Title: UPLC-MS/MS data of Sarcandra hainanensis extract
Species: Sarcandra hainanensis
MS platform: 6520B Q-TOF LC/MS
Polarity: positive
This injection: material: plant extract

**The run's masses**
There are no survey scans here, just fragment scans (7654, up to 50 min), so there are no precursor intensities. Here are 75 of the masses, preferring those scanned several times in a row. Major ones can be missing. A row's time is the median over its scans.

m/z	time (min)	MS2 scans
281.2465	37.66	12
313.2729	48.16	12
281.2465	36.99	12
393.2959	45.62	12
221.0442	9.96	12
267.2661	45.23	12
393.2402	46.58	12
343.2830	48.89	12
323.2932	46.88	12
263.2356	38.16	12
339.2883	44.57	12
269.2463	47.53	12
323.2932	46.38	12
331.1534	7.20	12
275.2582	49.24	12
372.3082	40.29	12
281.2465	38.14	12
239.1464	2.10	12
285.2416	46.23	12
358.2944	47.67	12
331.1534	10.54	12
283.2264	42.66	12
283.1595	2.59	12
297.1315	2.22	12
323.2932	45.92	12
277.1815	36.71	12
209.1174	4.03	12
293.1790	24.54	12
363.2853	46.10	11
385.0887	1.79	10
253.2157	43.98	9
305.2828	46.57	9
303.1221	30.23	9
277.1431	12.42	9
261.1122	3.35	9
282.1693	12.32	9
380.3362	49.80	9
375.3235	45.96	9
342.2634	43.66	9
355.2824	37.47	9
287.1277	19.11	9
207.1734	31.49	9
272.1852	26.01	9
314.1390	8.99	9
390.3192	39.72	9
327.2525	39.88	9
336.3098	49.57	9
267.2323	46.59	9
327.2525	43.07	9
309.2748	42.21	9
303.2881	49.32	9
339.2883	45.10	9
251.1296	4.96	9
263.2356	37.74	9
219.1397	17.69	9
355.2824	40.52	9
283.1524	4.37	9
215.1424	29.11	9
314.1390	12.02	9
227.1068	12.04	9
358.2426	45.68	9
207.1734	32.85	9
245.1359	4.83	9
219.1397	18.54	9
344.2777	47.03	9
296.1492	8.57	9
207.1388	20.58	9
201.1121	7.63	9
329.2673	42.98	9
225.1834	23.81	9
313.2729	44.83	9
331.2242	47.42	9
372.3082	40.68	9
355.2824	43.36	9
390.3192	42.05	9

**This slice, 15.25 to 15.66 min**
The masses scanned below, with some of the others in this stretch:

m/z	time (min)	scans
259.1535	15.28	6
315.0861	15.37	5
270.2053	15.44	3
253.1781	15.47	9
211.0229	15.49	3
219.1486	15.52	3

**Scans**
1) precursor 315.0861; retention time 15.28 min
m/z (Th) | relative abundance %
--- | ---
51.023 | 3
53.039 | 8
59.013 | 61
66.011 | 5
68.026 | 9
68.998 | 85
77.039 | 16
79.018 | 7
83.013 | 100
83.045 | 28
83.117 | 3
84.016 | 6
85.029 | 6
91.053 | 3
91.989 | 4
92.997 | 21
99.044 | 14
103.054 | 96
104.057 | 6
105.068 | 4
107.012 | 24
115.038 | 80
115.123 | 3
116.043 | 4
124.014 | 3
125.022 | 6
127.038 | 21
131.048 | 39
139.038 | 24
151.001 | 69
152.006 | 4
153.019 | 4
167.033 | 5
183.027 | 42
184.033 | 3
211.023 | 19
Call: Tentative composition C17H15O6+. A better scan would help confirm this. (p = 0.69).
Peak formulas, by exact mass: 53.039: C4H5+; 59.013: C2H3O2+; 68.998: C3HO2+; 77.039: C6H5+; 79.018: C5H3O+; 83.013: C4H3O2+; 85.029: C4H5O2+; 99.044: C5H7O2+; 103.054: C8H7+; 105.068: C8H9+; 115.038: C5H7O3+; 125.022: C6H5O3+; 127.038: C6H7O3+; 131.048: C9H7O+; 139.038: C7H7O3+; 167.033: C8H7O4+; 183.027: C8H7O5+; 211.023: C9H7O6+
Candidates for C17H14O6 [M+H]+, with the chance of each: 0.13 Methylpedicinin, COC1=C(OC)C(=O)C(C(=O)C=Cc2ccccc2)=C(O)C1=O; 0.08 6,7-dimethoxy-2-phenyl-2,3-dihydrochromene-4,5,8-trione, COC1=C(OC)C(=O)C2=C(OC(c3ccccc3)CC2=O)C1=O; 0.79 something else

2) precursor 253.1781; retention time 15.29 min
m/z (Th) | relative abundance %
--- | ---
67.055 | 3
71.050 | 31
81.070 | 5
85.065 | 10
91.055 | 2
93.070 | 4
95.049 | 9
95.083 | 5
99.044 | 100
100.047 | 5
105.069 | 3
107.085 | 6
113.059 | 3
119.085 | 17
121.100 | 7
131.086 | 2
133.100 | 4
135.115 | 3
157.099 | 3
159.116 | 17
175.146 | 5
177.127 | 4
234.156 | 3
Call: C15H25O3+; most likely C15H24O3 as [M+H]+. No structure assigned. (p = 0.85).
Peak formulas, by exact mass: 71.050: C4H7O+; 81.070: C6H9+; 85.065: C5H9O+; 93.070: C7H9+; 95.049: C6H7O+; 99.044: C5H7O2+; 107.085: C8H11+; 119.085: C9H11+; 159.116: C12H15+; 175.146: C13H19+ (C2H6O3 lost); 177.127: C12H17O+ (C3H8O2 lost)
Candidates for C15H24O3 [M+H]+, with the chance of each: 0.11 CC(=O)CCC(=O)C=CC(CCC(C)=O)C(C)C (in silico); 0.07 7-methylidene-10-oxo-4-propan-2-ylundec-5-enoic acid, C=C(C=CC(CCC(=O)O)C(C)C)CCC(C)=O; 0.82 something else

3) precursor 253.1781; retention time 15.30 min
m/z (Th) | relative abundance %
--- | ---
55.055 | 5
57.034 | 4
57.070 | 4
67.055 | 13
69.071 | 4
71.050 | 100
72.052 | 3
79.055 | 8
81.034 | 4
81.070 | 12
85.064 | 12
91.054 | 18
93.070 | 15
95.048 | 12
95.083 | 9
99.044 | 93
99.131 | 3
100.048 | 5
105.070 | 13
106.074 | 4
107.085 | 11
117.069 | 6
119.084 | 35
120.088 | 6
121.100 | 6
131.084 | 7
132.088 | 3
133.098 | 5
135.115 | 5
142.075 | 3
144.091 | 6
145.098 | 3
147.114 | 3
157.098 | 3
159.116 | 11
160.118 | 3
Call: C15H25O3+; most likely C15H24O3 as [M+H]+. No structure assigned. (p = 0.79).
Peak formulas, by exact mass: 55.055: C4H7+; 57.070: C4H9+; 67.055: C5H7+; 71.050: C4H7O+; 79.055: C6H7+; 81.070: C6H9+; 85.064: C5H9O+; 91.054: C7H7+; 93.070: C7H9+; 95.048: C6H7O+; 99.044: C5H7O2+; 105.070: C8H9+; 107.085: C8H11+; 117.069: C9H9+; 119.084: C9H11+; 135.115: C10H15+; 159.116: C12H15+

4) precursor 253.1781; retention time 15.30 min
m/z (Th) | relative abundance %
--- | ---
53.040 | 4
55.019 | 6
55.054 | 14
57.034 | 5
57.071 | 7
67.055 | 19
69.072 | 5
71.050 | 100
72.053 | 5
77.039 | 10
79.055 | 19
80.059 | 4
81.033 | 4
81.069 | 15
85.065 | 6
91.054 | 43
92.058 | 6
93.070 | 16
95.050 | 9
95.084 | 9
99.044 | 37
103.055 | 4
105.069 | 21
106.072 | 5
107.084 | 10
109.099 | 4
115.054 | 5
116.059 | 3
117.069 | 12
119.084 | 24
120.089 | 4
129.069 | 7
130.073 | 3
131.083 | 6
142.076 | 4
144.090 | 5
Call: C15H25O3+; most likely C15H24O3 as [M+H]+. No structure assigned. (p = 0.78).
Peak formulas, by exact mass: 55.019: C3H3O+; 55.054: C4H7+; 57.034: C3H5O+; 57.071: C4H9+; 67.055: C5H7+; 71.050: C4H7O+; 77.039: C6H5+; 81.069: C6H9+; 85.065: C5H9O+; 91.054: C7H7+; 93.070: C7H9+; 95.050: C6H7O+; 95.084: C7H11+; 99.044: C5H7O2+; 103.055: C8H7+; 105.069: C8H9+; 107.084: C8H11+; 115.054: C9H7+; 117.069: C9H9+; 119.084: C9H11+

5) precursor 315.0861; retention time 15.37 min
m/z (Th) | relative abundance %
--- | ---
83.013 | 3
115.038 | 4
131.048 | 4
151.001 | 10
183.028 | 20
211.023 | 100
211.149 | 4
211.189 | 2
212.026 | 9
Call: C17H15O6+; most likely C17H14O6 as [M+H]+. No structure assigned. (p = 0.86).
Peak formulas, by exact mass: 183.028: C8H7O5+; 211.023: C9H7O6+
Candidates for C17H14O6 [M+H]+, with the chance of each: 0.11 Methylpedicinin, COC1=C(OC)C(=O)C(C(=O)C=Cc2ccccc2)=C(O)C1=O; 0.11 6,7-dimethoxy-2-phenyl-2,3-dihydrochromene-4,5,8-trione, COC1=C(OC)C(=O)C2=C(OC(c3ccccc3)CC2=O)C1=O; 0.78 something else

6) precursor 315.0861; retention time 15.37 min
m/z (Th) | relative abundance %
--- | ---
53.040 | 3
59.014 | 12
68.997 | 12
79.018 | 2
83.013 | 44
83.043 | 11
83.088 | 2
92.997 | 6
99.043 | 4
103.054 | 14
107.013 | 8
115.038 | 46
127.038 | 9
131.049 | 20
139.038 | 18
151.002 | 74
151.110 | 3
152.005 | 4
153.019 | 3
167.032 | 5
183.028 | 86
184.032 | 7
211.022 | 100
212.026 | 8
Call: C17H15O6+; most likely C17H14O6 as [M+H]+. No structure assigned. A better scan would help confirm this. (p = 0.80).
Peak formulas, by exact mass: 59.014: C2H3O2+; 68.997: C3HO2+; 83.013: C4H3O2+; 103.054: C8H7+; 115.038: C5H7O3+; 127.038: C6H7O3+; 131.049: C9H7O+; 139.038: C7H7O3+; 167.032: C8H7O4+; 183.028: C8H7O5+; 211.022: C9H7O6+
Candidates for C17H14O6 [M+H]+, with the chance of each: 0.17 Methylpedicinin, COC1=C(OC)C(=O)C(C(=O)C=Cc2ccccc2)=C(O)C1=O; 0.10 6,7-dimethoxy-2-phenyl-2,3-dihydrochromene-4,5,8-trione, COC1=C(OC)C(=O)C2=C(OC(c3ccccc3)CC2=O)C1=O; 0.73 something else

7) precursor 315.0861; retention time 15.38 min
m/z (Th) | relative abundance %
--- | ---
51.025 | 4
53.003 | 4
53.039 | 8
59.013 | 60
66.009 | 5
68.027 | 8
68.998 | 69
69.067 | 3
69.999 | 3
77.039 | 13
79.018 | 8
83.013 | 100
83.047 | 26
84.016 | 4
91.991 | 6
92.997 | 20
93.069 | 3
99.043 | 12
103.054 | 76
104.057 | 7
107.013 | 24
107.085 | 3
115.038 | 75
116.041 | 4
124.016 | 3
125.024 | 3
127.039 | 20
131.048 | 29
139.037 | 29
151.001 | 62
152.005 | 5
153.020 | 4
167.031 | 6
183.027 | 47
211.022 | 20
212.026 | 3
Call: C17H15O6+; most likely C17H14O6 as [M+H]+. No structure assigned. A better scan would help confirm this. (p = 0.79).
Peak formulas, by exact mass: 53.003: C3HO+; 53.039: C4H5+; 59.013: C2H3O2+; 68.998: C3HO2+; 77.039: C6H5+; 79.018: C5H3O+; 83.013: C4H3O2+; 83.047: C5H7O+; 99.043: C5H7O2+; 103.054: C8H7+; 115.038: C5H7O3+; 127.039: C6H7O3+; 131.048: C9H7O+; 139.037: C7H7O3+; 183.027: C8H7O5+; 211.022: C9H7O6+
Candidates for C17H14O6 [M+H]+, with the chance of each: 0.17 Methylpedicinin, COC1=C(OC)C(=O)C(C(=O)C=Cc2ccccc2)=C(O)C1=O; 0.10 6,7-dimethoxy-2-phenyl-2,3-dihydrochromene-4,5,8-trione, COC1=C(OC)C(=O)C2=C(OC(c3ccccc3)CC2=O)C1=O; 0.73 something else

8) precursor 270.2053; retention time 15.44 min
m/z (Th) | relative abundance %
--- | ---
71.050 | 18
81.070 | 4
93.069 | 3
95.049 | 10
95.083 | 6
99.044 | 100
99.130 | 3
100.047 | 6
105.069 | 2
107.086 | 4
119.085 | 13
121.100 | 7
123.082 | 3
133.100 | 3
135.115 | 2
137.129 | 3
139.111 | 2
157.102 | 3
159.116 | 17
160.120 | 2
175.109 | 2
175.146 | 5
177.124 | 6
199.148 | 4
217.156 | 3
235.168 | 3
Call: C15H28NO3+; most likely C15H24O3 as [M+NH4]+. No structure assigned. (p = 0.94).
Peak formulas, by exact mass: 71.050: C4H7O+; 81.070: C6H9+; 95.049: C6H7O+; 99.044: C5H7O2+; 107.086: C8H11+; 119.085: C9H11+; 159.116: C12H15+; 175.146: C13H19+

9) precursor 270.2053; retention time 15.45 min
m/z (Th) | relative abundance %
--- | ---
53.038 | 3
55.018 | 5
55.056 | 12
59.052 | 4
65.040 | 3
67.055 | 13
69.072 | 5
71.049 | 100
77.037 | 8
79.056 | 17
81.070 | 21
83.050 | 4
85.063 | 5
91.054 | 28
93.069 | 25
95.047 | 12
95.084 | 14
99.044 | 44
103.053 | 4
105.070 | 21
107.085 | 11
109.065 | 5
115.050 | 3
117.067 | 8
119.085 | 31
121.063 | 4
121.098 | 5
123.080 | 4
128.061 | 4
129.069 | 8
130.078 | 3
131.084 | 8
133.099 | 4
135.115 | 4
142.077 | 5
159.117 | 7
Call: C15H28NO3+; most likely C15H24O3 as [M+NH4]+. No structure assigned. (p = 0.80).
Peak formulas, by exact mass: 55.018: C3H3O+; 67.055: C5H7+; 71.049: C4H7O+; 81.070: C6H9+; 83.050: C5H7O+; 85.063: C5H9O+; 91.054: C7H7+; 93.069: C7H9+; 95.084: C7H11+; 99.044: C5H7O2+; 105.070: C8H9+; 107.085: C8H11+; 109.065: C7H9O+; 119.085: C9H11+; 123.080: C8H11O+; 159.117: C12H15+

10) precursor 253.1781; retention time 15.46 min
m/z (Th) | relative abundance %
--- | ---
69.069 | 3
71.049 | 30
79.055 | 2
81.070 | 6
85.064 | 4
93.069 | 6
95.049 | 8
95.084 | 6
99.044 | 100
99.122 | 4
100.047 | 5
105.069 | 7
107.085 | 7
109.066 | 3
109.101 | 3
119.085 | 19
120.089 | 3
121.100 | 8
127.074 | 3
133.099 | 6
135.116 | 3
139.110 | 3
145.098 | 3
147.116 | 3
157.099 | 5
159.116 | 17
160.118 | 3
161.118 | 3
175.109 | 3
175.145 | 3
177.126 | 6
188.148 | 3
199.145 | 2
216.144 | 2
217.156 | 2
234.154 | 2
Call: The ion is C15H25O3+. (p = 1.00).
Peak formulas, by exact mass: 71.049: C4H7O+; 81.070: C6H9+; 93.069: C7H9+; 95.049: C6H7O+; 95.084: C7H11+; 99.044: C5H7O2+; 105.069: C8H9+; 107.085: C8H11+; 119.085: C9H11+; 159.116: C12H15+; 177.126: C12H17O+ (C3H8O2 lost)

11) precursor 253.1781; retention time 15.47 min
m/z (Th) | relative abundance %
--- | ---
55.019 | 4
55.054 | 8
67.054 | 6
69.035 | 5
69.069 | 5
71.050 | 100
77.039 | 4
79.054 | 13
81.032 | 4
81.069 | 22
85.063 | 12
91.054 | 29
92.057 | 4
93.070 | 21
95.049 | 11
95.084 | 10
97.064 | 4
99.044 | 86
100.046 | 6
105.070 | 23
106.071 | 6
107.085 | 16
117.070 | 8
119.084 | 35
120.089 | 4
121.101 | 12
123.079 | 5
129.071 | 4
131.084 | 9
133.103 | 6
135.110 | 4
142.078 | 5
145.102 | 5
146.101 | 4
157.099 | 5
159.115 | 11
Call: C15H25O3+; most likely C15H24O3 as [M+H]+. No structure assigned. (p = 0.79).
Peak formulas, by exact mass: 55.019: C3H3O+; 55.054: C4H7+; 67.054: C5H7+; 69.069: C5H9+; 71.050: C4H7O+; 79.054: C6H7+; 81.069: C6H9+; 85.063: C5H9O+; 91.054: C7H7+; 93.070: C7H9+; 95.049: C6H7O+; 95.084: C7H11+; 99.044: C5H7O2+; 105.070: C8H9+; 107.085: C8H11+; 117.070: C9H9+; 119.084: C9H11+; 123.079: C8H11O+; 157.099: C12H13+; 159.115: C12H15+

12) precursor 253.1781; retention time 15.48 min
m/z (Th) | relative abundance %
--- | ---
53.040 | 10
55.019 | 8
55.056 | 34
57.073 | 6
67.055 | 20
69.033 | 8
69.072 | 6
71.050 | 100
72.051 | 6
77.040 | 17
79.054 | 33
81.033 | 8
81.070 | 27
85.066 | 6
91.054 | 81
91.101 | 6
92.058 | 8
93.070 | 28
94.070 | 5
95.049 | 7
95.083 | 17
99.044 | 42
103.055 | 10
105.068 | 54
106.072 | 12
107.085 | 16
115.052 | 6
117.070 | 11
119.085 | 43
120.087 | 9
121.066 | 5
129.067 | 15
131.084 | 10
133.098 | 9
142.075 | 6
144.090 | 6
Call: C15H25O3+; most likely C15H24O3 as [M+H]+. No structure assigned. (p = 0.91).
Peak formulas, by exact mass: 55.019: C3H3O+; 67.055: C5H7+; 69.033: C4H5O+; 71.050: C4H7O+; 79.054: C6H7+; 81.033: C5H5O+; 81.070: C6H9+; 91.054: C7H7+; 93.070: C7H9+; 95.049: C6H7O+; 99.044: C5H7O2+; 105.068: C8H9+; 107.085: C8H11+; 117.070: C9H9+; 119.085: C9H11+

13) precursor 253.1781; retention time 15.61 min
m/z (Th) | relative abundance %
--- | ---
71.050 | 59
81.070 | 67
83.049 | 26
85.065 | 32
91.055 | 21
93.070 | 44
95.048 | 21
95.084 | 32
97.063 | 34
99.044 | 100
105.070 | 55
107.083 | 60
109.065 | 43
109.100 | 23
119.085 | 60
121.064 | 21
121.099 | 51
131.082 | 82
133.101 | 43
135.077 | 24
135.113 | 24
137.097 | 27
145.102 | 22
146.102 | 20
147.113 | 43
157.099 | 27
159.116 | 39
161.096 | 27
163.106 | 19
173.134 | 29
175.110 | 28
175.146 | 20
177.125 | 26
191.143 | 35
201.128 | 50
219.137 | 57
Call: C15H25O3+; most likely C15H24O3 as [M+H]+. No structure assigned. (p = 0.82).
Peak formulas, by exact mass: 71.050: C4H7O+; 81.070: C6H9+; 83.049: C5H7O+; 85.065: C5H9O+; 91.055: C7H7+; 93.070: C7H9+; 95.048: C6H7O+; 95.084: C7H11+; 97.063: C6H9O+; 99.044: C5H7O2+; 105.070: C8H9+; 109.065: C7H9O+; 109.100: C8H13+; 119.085: C9H11+; 121.064: C8H9O+; 137.097: C9H13O+; 157.099: C12H13+; 159.116: C12H15+; 175.110: C12H15O+; 177.125: C12H17O+ (C3H8O2 lost); 191.143: C13H19O+ (C2H6O2 lost); 201.128: C14H17O+; 219.137: C14H19O2+

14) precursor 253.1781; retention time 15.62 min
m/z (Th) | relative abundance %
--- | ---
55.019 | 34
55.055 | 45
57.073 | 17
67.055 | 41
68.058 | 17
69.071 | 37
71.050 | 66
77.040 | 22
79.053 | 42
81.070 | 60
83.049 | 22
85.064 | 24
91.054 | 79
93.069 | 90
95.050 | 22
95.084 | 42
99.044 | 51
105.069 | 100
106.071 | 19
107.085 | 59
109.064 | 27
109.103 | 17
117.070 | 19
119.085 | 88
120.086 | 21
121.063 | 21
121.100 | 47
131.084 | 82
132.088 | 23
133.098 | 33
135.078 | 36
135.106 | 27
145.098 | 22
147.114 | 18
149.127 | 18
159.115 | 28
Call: C15H25O3+; most likely C15H24O3 as [M+H]+. No structure assigned. (p = 0.92).
Peak formulas, by exact mass: 55.019: C3H3O+; 55.055: C4H7+; 67.055: C5H7+; 69.071: C5H9+; 71.050: C4H7O+; 77.040: C6H5+; 79.053: C6H7+; 81.070: C6H9+; 83.049: C5H7O+; 85.064: C5H9O+; 91.054: C7H7+; 93.069: C7H9+; 95.084: C7H11+; 99.044: C5H7O2+; 105.069: C8H9+; 107.085: C8H11+; 109.064: C7H9O+; 117.070: C9H9+; 119.085: C9H11+; 121.063: C8H9O+; 135.078: C9H11O+; 159.115: C12H15+

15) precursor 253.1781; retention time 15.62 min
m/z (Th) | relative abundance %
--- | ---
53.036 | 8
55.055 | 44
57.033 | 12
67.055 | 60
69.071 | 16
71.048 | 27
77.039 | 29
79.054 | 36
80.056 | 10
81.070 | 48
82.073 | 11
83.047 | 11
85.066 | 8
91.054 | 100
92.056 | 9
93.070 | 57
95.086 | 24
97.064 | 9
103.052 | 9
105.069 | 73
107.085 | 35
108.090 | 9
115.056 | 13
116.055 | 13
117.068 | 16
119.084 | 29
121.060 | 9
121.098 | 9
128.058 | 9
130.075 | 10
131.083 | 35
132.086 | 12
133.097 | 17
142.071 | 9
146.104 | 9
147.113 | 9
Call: C15H25O3+; most likely C15H24O3 as [M+H]+. No structure assigned. (p = 0.91).
Peak formulas, by exact mass: 55.055: C4H7+; 57.033: C3H5O+; 67.055: C5H7+; 69.071: C5H9+; 71.048: C4H7O+; 77.039: C6H5+; 79.054: C6H7+; 81.070: C6H9+; 83.047: C5H7O+; 85.066: C5H9O+; 91.054: C7H7+; 93.070: C7H9+; 95.086: C7H11+; 97.064: C6H9O+; 103.052: C8H7+; 105.069: C8H9+; 107.085: C8H11+; 117.068: C9H9+; 119.084: C9H11+

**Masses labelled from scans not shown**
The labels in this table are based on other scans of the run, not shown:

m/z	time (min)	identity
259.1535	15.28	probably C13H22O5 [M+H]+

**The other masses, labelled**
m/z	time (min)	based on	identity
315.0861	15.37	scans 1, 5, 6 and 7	probably C17H14O6 [M+H]+
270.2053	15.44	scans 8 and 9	probably C15H24O3 [M+NH4]+
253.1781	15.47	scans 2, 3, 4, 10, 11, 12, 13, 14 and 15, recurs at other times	probably C15H24O3 [M+H]+ (perhaps background, or a peak's tail)
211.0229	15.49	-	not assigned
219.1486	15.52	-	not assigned